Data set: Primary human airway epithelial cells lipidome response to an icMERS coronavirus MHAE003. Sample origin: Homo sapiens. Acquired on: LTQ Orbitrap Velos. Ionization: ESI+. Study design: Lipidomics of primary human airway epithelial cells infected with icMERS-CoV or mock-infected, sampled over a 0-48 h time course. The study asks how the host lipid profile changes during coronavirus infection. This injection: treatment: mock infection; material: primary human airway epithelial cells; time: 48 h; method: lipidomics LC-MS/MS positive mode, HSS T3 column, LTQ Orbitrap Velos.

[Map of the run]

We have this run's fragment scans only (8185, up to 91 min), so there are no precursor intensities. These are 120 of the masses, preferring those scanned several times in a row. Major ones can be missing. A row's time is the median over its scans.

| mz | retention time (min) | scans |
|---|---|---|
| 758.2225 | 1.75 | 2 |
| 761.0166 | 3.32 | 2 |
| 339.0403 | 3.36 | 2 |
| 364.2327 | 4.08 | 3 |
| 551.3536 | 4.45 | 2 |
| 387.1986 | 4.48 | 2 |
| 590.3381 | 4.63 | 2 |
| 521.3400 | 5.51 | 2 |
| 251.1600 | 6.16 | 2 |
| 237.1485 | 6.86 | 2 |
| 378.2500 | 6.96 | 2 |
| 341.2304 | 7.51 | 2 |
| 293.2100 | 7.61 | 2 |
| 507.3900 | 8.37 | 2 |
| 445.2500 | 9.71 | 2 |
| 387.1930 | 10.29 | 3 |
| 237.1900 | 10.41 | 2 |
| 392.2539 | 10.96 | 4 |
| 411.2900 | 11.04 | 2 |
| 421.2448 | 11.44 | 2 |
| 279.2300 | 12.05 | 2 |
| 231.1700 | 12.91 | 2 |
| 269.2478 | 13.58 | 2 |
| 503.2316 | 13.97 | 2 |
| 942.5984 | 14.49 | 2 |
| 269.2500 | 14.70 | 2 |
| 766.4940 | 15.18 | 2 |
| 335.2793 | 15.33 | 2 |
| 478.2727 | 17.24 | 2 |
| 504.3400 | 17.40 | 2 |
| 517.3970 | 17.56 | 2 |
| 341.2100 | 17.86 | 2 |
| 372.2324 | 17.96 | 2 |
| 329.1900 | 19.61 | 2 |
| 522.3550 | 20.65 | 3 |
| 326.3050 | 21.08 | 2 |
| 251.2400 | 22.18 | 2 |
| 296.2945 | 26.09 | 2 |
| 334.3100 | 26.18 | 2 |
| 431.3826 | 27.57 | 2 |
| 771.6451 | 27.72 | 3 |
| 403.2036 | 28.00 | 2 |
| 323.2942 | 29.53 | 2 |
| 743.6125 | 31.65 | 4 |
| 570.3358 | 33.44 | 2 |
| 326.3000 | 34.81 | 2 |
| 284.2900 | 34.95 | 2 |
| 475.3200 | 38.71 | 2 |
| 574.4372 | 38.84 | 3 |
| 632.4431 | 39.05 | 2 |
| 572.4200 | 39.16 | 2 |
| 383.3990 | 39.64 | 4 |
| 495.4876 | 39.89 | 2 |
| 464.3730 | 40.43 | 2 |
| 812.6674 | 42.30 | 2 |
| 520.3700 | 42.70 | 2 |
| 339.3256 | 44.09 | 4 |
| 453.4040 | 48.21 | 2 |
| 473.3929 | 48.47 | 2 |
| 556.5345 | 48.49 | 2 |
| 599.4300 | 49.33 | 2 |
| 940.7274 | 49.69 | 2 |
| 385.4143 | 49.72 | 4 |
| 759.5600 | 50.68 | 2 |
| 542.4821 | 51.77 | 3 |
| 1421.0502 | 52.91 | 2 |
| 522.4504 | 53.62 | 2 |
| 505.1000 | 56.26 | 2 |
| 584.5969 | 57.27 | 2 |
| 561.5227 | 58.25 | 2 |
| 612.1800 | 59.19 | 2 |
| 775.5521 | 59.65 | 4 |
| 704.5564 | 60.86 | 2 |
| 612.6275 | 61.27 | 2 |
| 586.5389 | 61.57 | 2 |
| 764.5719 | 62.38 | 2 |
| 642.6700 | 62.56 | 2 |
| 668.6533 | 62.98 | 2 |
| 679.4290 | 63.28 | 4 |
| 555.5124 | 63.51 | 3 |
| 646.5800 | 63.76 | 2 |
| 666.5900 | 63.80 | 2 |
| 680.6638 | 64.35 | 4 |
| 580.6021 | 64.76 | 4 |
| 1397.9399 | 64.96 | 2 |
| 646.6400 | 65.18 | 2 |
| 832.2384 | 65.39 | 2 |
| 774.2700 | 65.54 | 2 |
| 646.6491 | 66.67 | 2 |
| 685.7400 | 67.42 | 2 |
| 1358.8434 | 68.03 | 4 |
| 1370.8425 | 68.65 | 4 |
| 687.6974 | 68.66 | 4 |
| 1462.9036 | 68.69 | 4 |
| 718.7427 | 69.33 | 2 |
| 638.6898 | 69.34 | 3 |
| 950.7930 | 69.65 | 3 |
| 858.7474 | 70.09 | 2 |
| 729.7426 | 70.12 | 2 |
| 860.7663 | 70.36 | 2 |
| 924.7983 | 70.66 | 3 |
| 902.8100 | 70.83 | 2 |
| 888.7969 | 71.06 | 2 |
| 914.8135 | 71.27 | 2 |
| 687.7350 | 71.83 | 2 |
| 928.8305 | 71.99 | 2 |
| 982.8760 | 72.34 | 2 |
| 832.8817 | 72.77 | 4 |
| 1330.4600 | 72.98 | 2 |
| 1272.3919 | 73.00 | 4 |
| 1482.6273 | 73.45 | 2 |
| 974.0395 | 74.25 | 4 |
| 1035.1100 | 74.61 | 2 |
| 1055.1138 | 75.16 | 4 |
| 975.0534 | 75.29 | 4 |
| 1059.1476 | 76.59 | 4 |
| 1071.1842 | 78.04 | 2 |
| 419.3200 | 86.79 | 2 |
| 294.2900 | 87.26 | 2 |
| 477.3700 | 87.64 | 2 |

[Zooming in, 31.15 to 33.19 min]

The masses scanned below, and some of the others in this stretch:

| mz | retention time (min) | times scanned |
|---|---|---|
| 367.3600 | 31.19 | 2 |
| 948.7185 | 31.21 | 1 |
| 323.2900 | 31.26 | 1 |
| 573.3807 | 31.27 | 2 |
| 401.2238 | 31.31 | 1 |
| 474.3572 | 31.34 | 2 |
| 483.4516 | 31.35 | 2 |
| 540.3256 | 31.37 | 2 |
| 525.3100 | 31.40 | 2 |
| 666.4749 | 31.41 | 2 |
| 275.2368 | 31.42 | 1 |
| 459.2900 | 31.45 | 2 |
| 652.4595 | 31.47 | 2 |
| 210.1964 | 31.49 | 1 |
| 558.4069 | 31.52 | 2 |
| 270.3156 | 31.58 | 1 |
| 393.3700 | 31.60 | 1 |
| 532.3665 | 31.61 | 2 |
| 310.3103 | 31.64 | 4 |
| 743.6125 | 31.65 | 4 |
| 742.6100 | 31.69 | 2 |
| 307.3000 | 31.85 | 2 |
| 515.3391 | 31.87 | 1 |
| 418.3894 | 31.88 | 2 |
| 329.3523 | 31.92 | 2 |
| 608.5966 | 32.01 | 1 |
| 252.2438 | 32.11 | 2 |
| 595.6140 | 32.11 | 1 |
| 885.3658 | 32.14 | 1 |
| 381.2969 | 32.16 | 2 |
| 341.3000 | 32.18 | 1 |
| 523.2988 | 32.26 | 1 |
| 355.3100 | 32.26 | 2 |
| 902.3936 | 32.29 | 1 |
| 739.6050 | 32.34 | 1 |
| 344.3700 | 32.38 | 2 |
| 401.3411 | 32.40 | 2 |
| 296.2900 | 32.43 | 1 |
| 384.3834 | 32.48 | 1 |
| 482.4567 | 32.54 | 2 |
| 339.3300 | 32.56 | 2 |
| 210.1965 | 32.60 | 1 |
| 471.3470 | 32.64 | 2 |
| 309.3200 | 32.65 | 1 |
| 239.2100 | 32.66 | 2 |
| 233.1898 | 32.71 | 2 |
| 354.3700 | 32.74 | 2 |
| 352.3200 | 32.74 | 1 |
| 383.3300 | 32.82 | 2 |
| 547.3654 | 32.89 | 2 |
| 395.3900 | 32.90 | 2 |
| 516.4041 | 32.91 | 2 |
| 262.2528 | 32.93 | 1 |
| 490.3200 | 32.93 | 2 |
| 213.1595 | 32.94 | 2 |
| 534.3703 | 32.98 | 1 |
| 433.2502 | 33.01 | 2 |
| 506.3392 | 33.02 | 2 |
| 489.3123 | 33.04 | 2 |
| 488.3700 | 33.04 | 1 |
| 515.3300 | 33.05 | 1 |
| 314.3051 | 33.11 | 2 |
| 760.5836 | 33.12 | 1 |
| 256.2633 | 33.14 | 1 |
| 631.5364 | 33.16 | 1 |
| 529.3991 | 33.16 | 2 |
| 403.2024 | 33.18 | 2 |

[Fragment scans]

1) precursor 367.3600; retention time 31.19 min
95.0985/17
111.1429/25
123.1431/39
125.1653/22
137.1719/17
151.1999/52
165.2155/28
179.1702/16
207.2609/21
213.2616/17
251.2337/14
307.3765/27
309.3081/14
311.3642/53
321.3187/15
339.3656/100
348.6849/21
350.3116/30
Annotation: Neutral losses: CO to 339.3656, C2H6O to 321.3187.

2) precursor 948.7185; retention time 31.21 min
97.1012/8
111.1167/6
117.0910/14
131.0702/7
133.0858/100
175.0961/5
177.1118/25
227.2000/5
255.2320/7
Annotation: [M+NH4]+ of C48H98O16; a weak lead is CCCCCCCCCCCCCCCCCCOCCOCCOCCOCCOCCOCCOCCOCCOCCOCCOCCOCCOCCOCCOCCO or something close to it. Likely class: Organooxygen compounds.
Annotated peaks: m/z 255.2320 C16H31O2+; m/z 227.2000 C14H27O2+; m/z 177.1118 C8H17O4+; m/z 175.0961 C8H15O4+; m/z 133.0858 C6H13O3+; m/z 131.0702 C6H11O3+; m/z 117.0910 C6H13O2+; m/z 111.1167 C8H15+; m/z 97.1012 C7H13+

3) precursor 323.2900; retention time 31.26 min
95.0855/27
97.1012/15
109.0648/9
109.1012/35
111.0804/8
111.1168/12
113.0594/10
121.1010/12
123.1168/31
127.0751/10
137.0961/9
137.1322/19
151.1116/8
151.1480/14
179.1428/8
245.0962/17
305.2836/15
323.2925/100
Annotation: Small ions: 123.1168 C9H15+, 121.1010 C9H13+, 111.1168 C8H15+, 109.1012 C8H13+, 97.1012 C7H13+, 95.0855 C7H11+.

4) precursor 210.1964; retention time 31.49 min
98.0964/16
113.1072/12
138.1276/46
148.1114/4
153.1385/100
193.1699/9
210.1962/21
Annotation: Likely formula C12H23N3 ([M+H]+, ion C12H24N3+).
Annotated peaks: m/z 210.1962 C12H24N3+ precursor; m/z 193.1699 C12H21N2+ loss of NH3; m/z 153.1385 C9H17N2+ loss of C3H7N; m/z 138.1276 C9H16N+ loss of C3H8N2; m/z 113.1072 C6H13N2+ loss of C6H11N; m/z 98.0964 C6H12N+ loss of C6H12N2

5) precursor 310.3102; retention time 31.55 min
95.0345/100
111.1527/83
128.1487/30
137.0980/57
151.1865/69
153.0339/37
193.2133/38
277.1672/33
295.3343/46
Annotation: Ion formula probably C20H40NO+. Some main peaks are unassigned, so the spectrum may be mixed.

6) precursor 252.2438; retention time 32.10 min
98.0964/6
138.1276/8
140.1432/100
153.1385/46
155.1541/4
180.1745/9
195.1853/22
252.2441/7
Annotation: Likely formula C15H29N3 ([M+H]+, ion C15H30N3+).
Annotated peaks: m/z 252.2441 C15H30N3+ precursor; m/z 195.1853 C12H23N2+ loss of C3H7N; m/z 180.1745 C12H22N+ loss of C3H8N2; m/z 155.1541 C9H19N2+ loss of C6H11N; m/z 153.1385 C9H17N2+ loss of C6H13N; m/z 140.1432 C9H18N+ loss of C6H12N2; m/z 138.1276 C9H16N+ loss of C6H14N2; m/z 98.0964 C6H12N+ loss of C9H18N2

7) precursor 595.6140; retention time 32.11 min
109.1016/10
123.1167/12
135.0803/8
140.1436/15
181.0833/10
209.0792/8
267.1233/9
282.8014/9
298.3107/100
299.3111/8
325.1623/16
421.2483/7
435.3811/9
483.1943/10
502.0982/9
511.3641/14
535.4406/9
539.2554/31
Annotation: Ion formula probably C38H79N2O2+. A better scan would help confirm this.
Annotated peaks: m/z 298.3107 C19H40NO+; m/z 140.1436 C9H18N+; m/z 135.0803 C9H11O+; m/z 123.1167 C9H15+; m/z 109.1016 C8H13+

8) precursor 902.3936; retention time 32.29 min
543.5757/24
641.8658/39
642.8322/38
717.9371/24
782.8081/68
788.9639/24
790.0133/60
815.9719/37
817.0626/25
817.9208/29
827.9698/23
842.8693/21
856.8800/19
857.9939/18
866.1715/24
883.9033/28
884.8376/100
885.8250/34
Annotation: Ion formula probably C53H62NO8P2+. Another ion of the same compound would help confirm this. Some main peaks are unassigned, so the spectrum may be mixed.

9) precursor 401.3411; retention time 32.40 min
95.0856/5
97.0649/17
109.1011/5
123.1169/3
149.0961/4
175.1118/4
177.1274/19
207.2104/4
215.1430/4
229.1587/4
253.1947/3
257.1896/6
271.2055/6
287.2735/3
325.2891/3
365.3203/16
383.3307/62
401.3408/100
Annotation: Formula C27H44O2, ion [M+H]+. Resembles 7-alpha-hydroxy-4-cholesten-3-one (CC(C)CCCC(C)C1CCC2C3C(O)CC4=CC(=O)CCC4(C)C3CCC12C) but not peak for peak; possibly an isomer. The spectrum does not separate it from 7alpha-Hydroxy-4-cholesten-3-one (CC(C)CCCC(C)C1CCC2C3C(O)C=C4CC(=O)CCC4(C)C3CCC12C).
Annotated peaks: m/z 401.3408 C27H45O2+ precursor; m/z 383.3307 C27H43O+ loss of H2O; m/z 365.3203 C27H41+ loss of 2 H2O; m/z 325.2891 C24H37+ loss of C3H8O2; m/z 287.2735 C21H35+ loss of C6H10O2; m/z 271.2055 C19H27O+ loss of C8H18O; m/z 257.1896 C18H25O+ loss of C9H20O; m/z 229.1587 C16H21O+ loss of C11H24O; m/z 207.2104 C15H27+ loss of C12H18O2; m/z 177.1274 C12H17O+; m/z 175.1118 C12H15O+; m/z 149.0961 C10H13O+; m/z 123.1169 C9H15+; m/z 109.1011 C8H13+; m/z 97.0649 C6H9O+; m/z 95.0856 C7H11+

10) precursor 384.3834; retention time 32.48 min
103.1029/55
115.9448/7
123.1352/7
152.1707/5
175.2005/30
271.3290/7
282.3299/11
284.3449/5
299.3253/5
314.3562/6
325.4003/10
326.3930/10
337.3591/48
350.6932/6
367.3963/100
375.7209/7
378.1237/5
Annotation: Ion formula probably C24H50NO2+. Some main peaks are unassigned, so the spectrum may be mixed.

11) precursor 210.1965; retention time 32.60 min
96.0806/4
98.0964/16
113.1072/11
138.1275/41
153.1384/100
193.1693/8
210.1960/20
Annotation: Likely formula C12H23N3 ([M+H]+, ion C12H24N3+).
Annotated peaks: m/z 210.1960 C12H24N3+ precursor; m/z 193.1693 C12H21N2+ loss of NH3; m/z 153.1384 C9H17N2+ loss of C3H7N; m/z 138.1275 C9H16N+ loss of C3H8N2; m/z 113.1072 C6H13N2+ loss of C6H11N; m/z 98.0964 C6H12N+ loss of C6H12N2; m/z 96.0806 C6H10N+ loss of C6H14N2

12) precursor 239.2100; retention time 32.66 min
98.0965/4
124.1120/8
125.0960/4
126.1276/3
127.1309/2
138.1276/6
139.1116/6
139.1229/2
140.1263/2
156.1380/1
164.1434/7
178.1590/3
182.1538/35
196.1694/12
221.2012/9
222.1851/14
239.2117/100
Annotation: The ion is C14H27N2O+.
Annotated peaks: m/z 239.2117 C14H27N2O+ precursor; m/z 222.1851 C14H24NO+ loss of NH3; m/z 221.2012 C14H25N2+ loss of H2O; m/z 196.1694 C12H22NO+ loss of C2H5N; m/z 182.1538 C11H20NO+ loss of C3H7N; m/z 178.1590 C12H20N+ loss of C2H7NO; m/z 164.1434 C11H18N+ loss of C3H9NO; m/z 156.1380 C9H18NO+ loss of C5H9N; m/z 139.1229 C8H15N2+ loss of C6H12O; m/z 139.1116 C9H15O+ loss of C5H12N2; m/z 138.1276 C9H16N+ loss of C5H11NO; m/z 126.1276 C8H16N+ loss of C6H11NO; m/z 125.0960 C8H13O+ loss of C6H14N2; m/z 124.1120 C8H14N+ loss of C6H13NO; m/z 98.0965 C6H12N+ loss of C8H15NO

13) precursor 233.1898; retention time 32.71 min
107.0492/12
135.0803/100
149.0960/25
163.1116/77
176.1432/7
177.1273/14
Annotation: The ion is C16H25O+.
Annotated peaks: m/z 177.1273 C12H17O+ loss of C4H8; m/z 163.1116 C11H15O+ loss of C5H10; m/z 149.0960 C10H13O+ loss of C6H12; m/z 135.0803 C9H11O+ loss of C7H14; m/z 107.0492 C7H7O+ loss of C9H18
Possible structures for C16H24O [M+H]+ (probability): 0.06 6-ethoxy-1,1,4,4-tetramethyl-2,3-dihydronaphthalene, CCOc1ccc2c(c1)C(C)(C)CCC2(C)C; 0.05 3-ethyl-5,5,8,8-tetramethyl-6,7-dihydronaphthalen-2-ol, CCc1cc2c(cc1O)C(C)(C)CCC2(C)C; 0.89 none of these

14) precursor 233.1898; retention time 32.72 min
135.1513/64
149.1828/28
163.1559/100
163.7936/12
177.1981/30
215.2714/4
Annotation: The ion is C16H25O+. A better scan would help confirm this. Some main peaks are unassigned, so the spectrum may be mixed.

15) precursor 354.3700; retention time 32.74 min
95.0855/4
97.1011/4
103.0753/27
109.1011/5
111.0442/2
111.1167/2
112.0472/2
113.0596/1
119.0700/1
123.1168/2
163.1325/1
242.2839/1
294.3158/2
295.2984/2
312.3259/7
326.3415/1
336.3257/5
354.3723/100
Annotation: Ion formula probably C23H48NO+.

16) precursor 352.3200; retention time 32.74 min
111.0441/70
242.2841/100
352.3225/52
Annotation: The ion is C22H42NO2+.
Annotated peaks: m/z 352.3225 C22H42NO2+ precursor; m/z 242.2841 C16H36N+ loss of C6H6O2; m/z 111.0441 C6H7O2+

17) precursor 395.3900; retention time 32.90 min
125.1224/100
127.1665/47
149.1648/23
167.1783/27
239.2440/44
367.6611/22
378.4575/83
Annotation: The ion is C26H51O2+. A better scan would help confirm this. Some main peaks are unassigned, so the spectrum may be mixed.

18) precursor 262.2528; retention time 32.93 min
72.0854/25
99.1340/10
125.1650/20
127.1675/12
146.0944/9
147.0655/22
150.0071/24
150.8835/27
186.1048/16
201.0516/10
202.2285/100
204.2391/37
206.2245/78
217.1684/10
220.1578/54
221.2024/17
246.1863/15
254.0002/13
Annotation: Ion formula probably C18H32N+. A better scan would help confirm this. Some main peaks are unassigned, so the spectrum may be mixed.

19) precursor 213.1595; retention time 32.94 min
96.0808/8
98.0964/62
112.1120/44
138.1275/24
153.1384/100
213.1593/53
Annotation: Likely formula C11H20N2O2 ([M+H]+, ion C11H21N2O2+).
Annotated peaks: m/z 213.1593 C11H21N2O2+ precursor; m/z 153.1384 C9H17N2+ loss of C2H4O2; m/z 138.1275 C9H16N+ loss of C2H5NO2; m/z 112.1120 C7H14N+ loss of C4H7NO2; m/z 98.0964 C6H12N+ loss of C5H9NO2; m/z 96.0808 C6H10N+ loss of C5H11NO2

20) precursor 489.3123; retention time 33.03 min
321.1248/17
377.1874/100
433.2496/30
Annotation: Likely formula C29H45O4P ([M+H]+, ion C29H46O4P+).
Annotated peaks: m/z 433.2496 C25H38O4P+ loss of C4H8; m/z 377.1874 C21H30O4P+ loss of C8H16; m/z 321.1248 C17H22O4P+ loss of C12H24
Possible structures for C29H45O4P [M+H]+ (probability): 0.20 bis(2,4-ditert-butylphenyl) methyl phosphate, COP(=O)(Oc1ccc(C(C)(C)C)cc1C(C)(C)C)Oc1ccc(C(C)(C)C)cc1C(C)(C)C; 0.80 none of these

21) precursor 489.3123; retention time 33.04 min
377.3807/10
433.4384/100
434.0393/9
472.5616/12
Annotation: The ion is C29H46O4P+. A better scan would help confirm this. Some main peaks are unassigned, so the spectrum may be mixed.

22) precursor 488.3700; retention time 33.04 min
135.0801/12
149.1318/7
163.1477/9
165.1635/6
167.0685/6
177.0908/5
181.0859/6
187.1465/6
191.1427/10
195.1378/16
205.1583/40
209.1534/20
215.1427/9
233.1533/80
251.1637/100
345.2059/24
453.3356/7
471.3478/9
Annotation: Likely formula C30H46O4 ([M+NH4]+, ion C30H50NO4+).
Annotated peaks: m/z 471.3478 C30H47O4+ loss of NH3; m/z 453.3356 C30H45O3+ loss of H2O + NH3; m/z 345.2059 C21H29O4+ loss of C9H21N; m/z 251.1637 C15H23O3+; m/z 233.1533 C15H21O2+; m/z 215.1427 C15H19O+; m/z 209.1534 C13H21O2+; m/z 205.1583 C14H21O+; m/z 195.1378 C12H19O2+; m/z 191.1427 C13H19O+; m/z 181.0859 C10H13O3+; m/z 177.0908 C11H13O2+; m/z 165.1635 C12H21+; m/z 163.1477 C12H19+; m/z 149.1318 C11H17+; m/z 135.0801 C9H11O+

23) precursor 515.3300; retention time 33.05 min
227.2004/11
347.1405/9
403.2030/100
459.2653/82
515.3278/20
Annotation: Ion formula probably C31H48O4P+.
Annotated peaks: m/z 515.3278 C31H48O4P+ precursor; m/z 459.2653 C27H40O4P+ loss of C4H8; m/z 403.2030 C23H32O4P+ loss of C8H16; m/z 347.1405 C19H24O4P+ loss of C12H24

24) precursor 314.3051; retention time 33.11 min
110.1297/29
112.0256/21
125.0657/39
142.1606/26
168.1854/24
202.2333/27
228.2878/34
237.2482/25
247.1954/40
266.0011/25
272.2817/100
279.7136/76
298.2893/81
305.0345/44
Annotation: The ion is C19H40NO2+. Some main peaks are unassigned, so the spectrum may be mixed.

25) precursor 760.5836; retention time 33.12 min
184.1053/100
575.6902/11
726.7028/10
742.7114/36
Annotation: Ion formula probably C42H83NO8P+. A better scan would help confirm this. Some main peaks are unassigned, so the spectrum may be mixed.

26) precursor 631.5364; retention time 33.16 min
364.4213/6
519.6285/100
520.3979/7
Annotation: Likely inorganic or metal-containing ion. A better scan would help confirm this.

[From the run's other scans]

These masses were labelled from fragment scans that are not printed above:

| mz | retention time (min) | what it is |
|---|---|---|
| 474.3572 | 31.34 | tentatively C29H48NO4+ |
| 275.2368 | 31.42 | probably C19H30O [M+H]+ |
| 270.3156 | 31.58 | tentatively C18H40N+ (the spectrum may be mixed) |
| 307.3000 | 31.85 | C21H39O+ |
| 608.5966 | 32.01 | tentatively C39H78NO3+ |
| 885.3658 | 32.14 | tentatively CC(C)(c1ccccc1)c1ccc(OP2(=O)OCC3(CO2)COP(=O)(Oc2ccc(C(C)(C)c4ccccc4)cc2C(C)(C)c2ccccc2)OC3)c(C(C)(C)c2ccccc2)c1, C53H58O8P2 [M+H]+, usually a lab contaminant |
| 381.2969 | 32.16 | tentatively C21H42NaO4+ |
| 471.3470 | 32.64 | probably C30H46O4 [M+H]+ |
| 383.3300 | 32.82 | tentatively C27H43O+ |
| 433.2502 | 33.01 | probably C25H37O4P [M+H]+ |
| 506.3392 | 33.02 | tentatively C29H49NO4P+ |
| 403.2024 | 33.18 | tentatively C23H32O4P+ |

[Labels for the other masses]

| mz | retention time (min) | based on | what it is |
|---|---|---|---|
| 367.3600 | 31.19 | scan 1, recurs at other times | no label (perhaps background, or a peak's tail) |
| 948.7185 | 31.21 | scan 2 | tentatively CCCCCCCCCCCCCCCCCCOCCOCCOCCOCCOCCOCCOCCOCCOCCOCCOCCOCCOCCOCCOCCO or an isomer, C48H98O16 [M+NH4]+, usually a lab contaminant |
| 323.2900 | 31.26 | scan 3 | no label |
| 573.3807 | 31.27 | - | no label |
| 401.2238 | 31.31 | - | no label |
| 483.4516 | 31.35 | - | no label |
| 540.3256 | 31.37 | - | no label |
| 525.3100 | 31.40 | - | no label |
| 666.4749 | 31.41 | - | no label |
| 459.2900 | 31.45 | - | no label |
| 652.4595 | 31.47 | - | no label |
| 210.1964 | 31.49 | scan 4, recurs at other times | probably C12H23N3 [M+H]+ (perhaps background, or a peak's tail) |
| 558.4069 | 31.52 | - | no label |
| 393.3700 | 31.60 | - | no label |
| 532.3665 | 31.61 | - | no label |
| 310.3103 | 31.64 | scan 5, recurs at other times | tentatively C20H40NO+ (the spectrum may be mixed) (perhaps background, or a peak's tail) |
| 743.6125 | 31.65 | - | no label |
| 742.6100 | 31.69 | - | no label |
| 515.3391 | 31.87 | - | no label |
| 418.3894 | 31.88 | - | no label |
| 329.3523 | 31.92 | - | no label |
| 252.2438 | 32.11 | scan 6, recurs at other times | probably C15H29N3 [M+H]+ (perhaps background, or a peak's tail) |
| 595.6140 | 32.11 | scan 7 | tentatively C38H79N2O2+ |
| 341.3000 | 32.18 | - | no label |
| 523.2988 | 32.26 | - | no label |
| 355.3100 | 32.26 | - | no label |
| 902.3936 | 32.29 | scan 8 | tentatively C53H62NO8P2+ (the spectrum may be mixed) |
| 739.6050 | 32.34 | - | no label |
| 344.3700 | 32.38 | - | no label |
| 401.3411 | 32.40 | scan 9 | tentatively 7-alpha-hydroxy-4-cholesten-3-one or an isomer, C27H44O2 [M+H]+ |
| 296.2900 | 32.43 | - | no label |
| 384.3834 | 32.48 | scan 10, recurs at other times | tentatively C24H50NO2+ (the spectrum may be mixed) (perhaps background, or a peak's tail) |
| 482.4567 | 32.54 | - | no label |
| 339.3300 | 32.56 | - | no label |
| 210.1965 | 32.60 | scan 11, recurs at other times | probably C12H23N3 [M+H]+ (perhaps background, or a peak's tail) |
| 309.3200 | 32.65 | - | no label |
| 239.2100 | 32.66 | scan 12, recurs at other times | C14H27N2O+ (perhaps background, or a peak's tail) |
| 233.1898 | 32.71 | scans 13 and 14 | C16H25O+ |
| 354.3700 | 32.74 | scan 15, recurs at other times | tentatively C23H48NO+ (perhaps background, or a peak's tail) |
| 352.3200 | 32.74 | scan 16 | C22H42NO2+ |
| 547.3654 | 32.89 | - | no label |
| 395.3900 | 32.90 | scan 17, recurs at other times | probably C26H51O2+ (the spectrum may be mixed) (perhaps background, or a peak's tail) |
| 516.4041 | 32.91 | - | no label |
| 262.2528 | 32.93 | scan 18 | tentatively C18H32N+ (the spectrum may be mixed) |
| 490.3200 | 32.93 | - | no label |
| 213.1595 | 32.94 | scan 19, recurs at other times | probably C11H20N2O2 [M+H]+ (perhaps background, or a peak's tail) |
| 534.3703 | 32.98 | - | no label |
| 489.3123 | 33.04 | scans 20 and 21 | probably C29H45O4P [M+H]+ |
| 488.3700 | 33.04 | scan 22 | probably C30H46O4 [M+NH4]+ |
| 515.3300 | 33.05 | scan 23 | tentatively C31H48O4P+ |
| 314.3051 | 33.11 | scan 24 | probably C19H40NO2+ (the spectrum may be mixed) |
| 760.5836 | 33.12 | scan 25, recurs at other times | tentatively C42H83NO8P+ (the spectrum may be mixed) (perhaps background, or a peak's tail) |
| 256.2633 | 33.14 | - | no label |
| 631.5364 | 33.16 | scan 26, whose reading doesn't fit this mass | no label |
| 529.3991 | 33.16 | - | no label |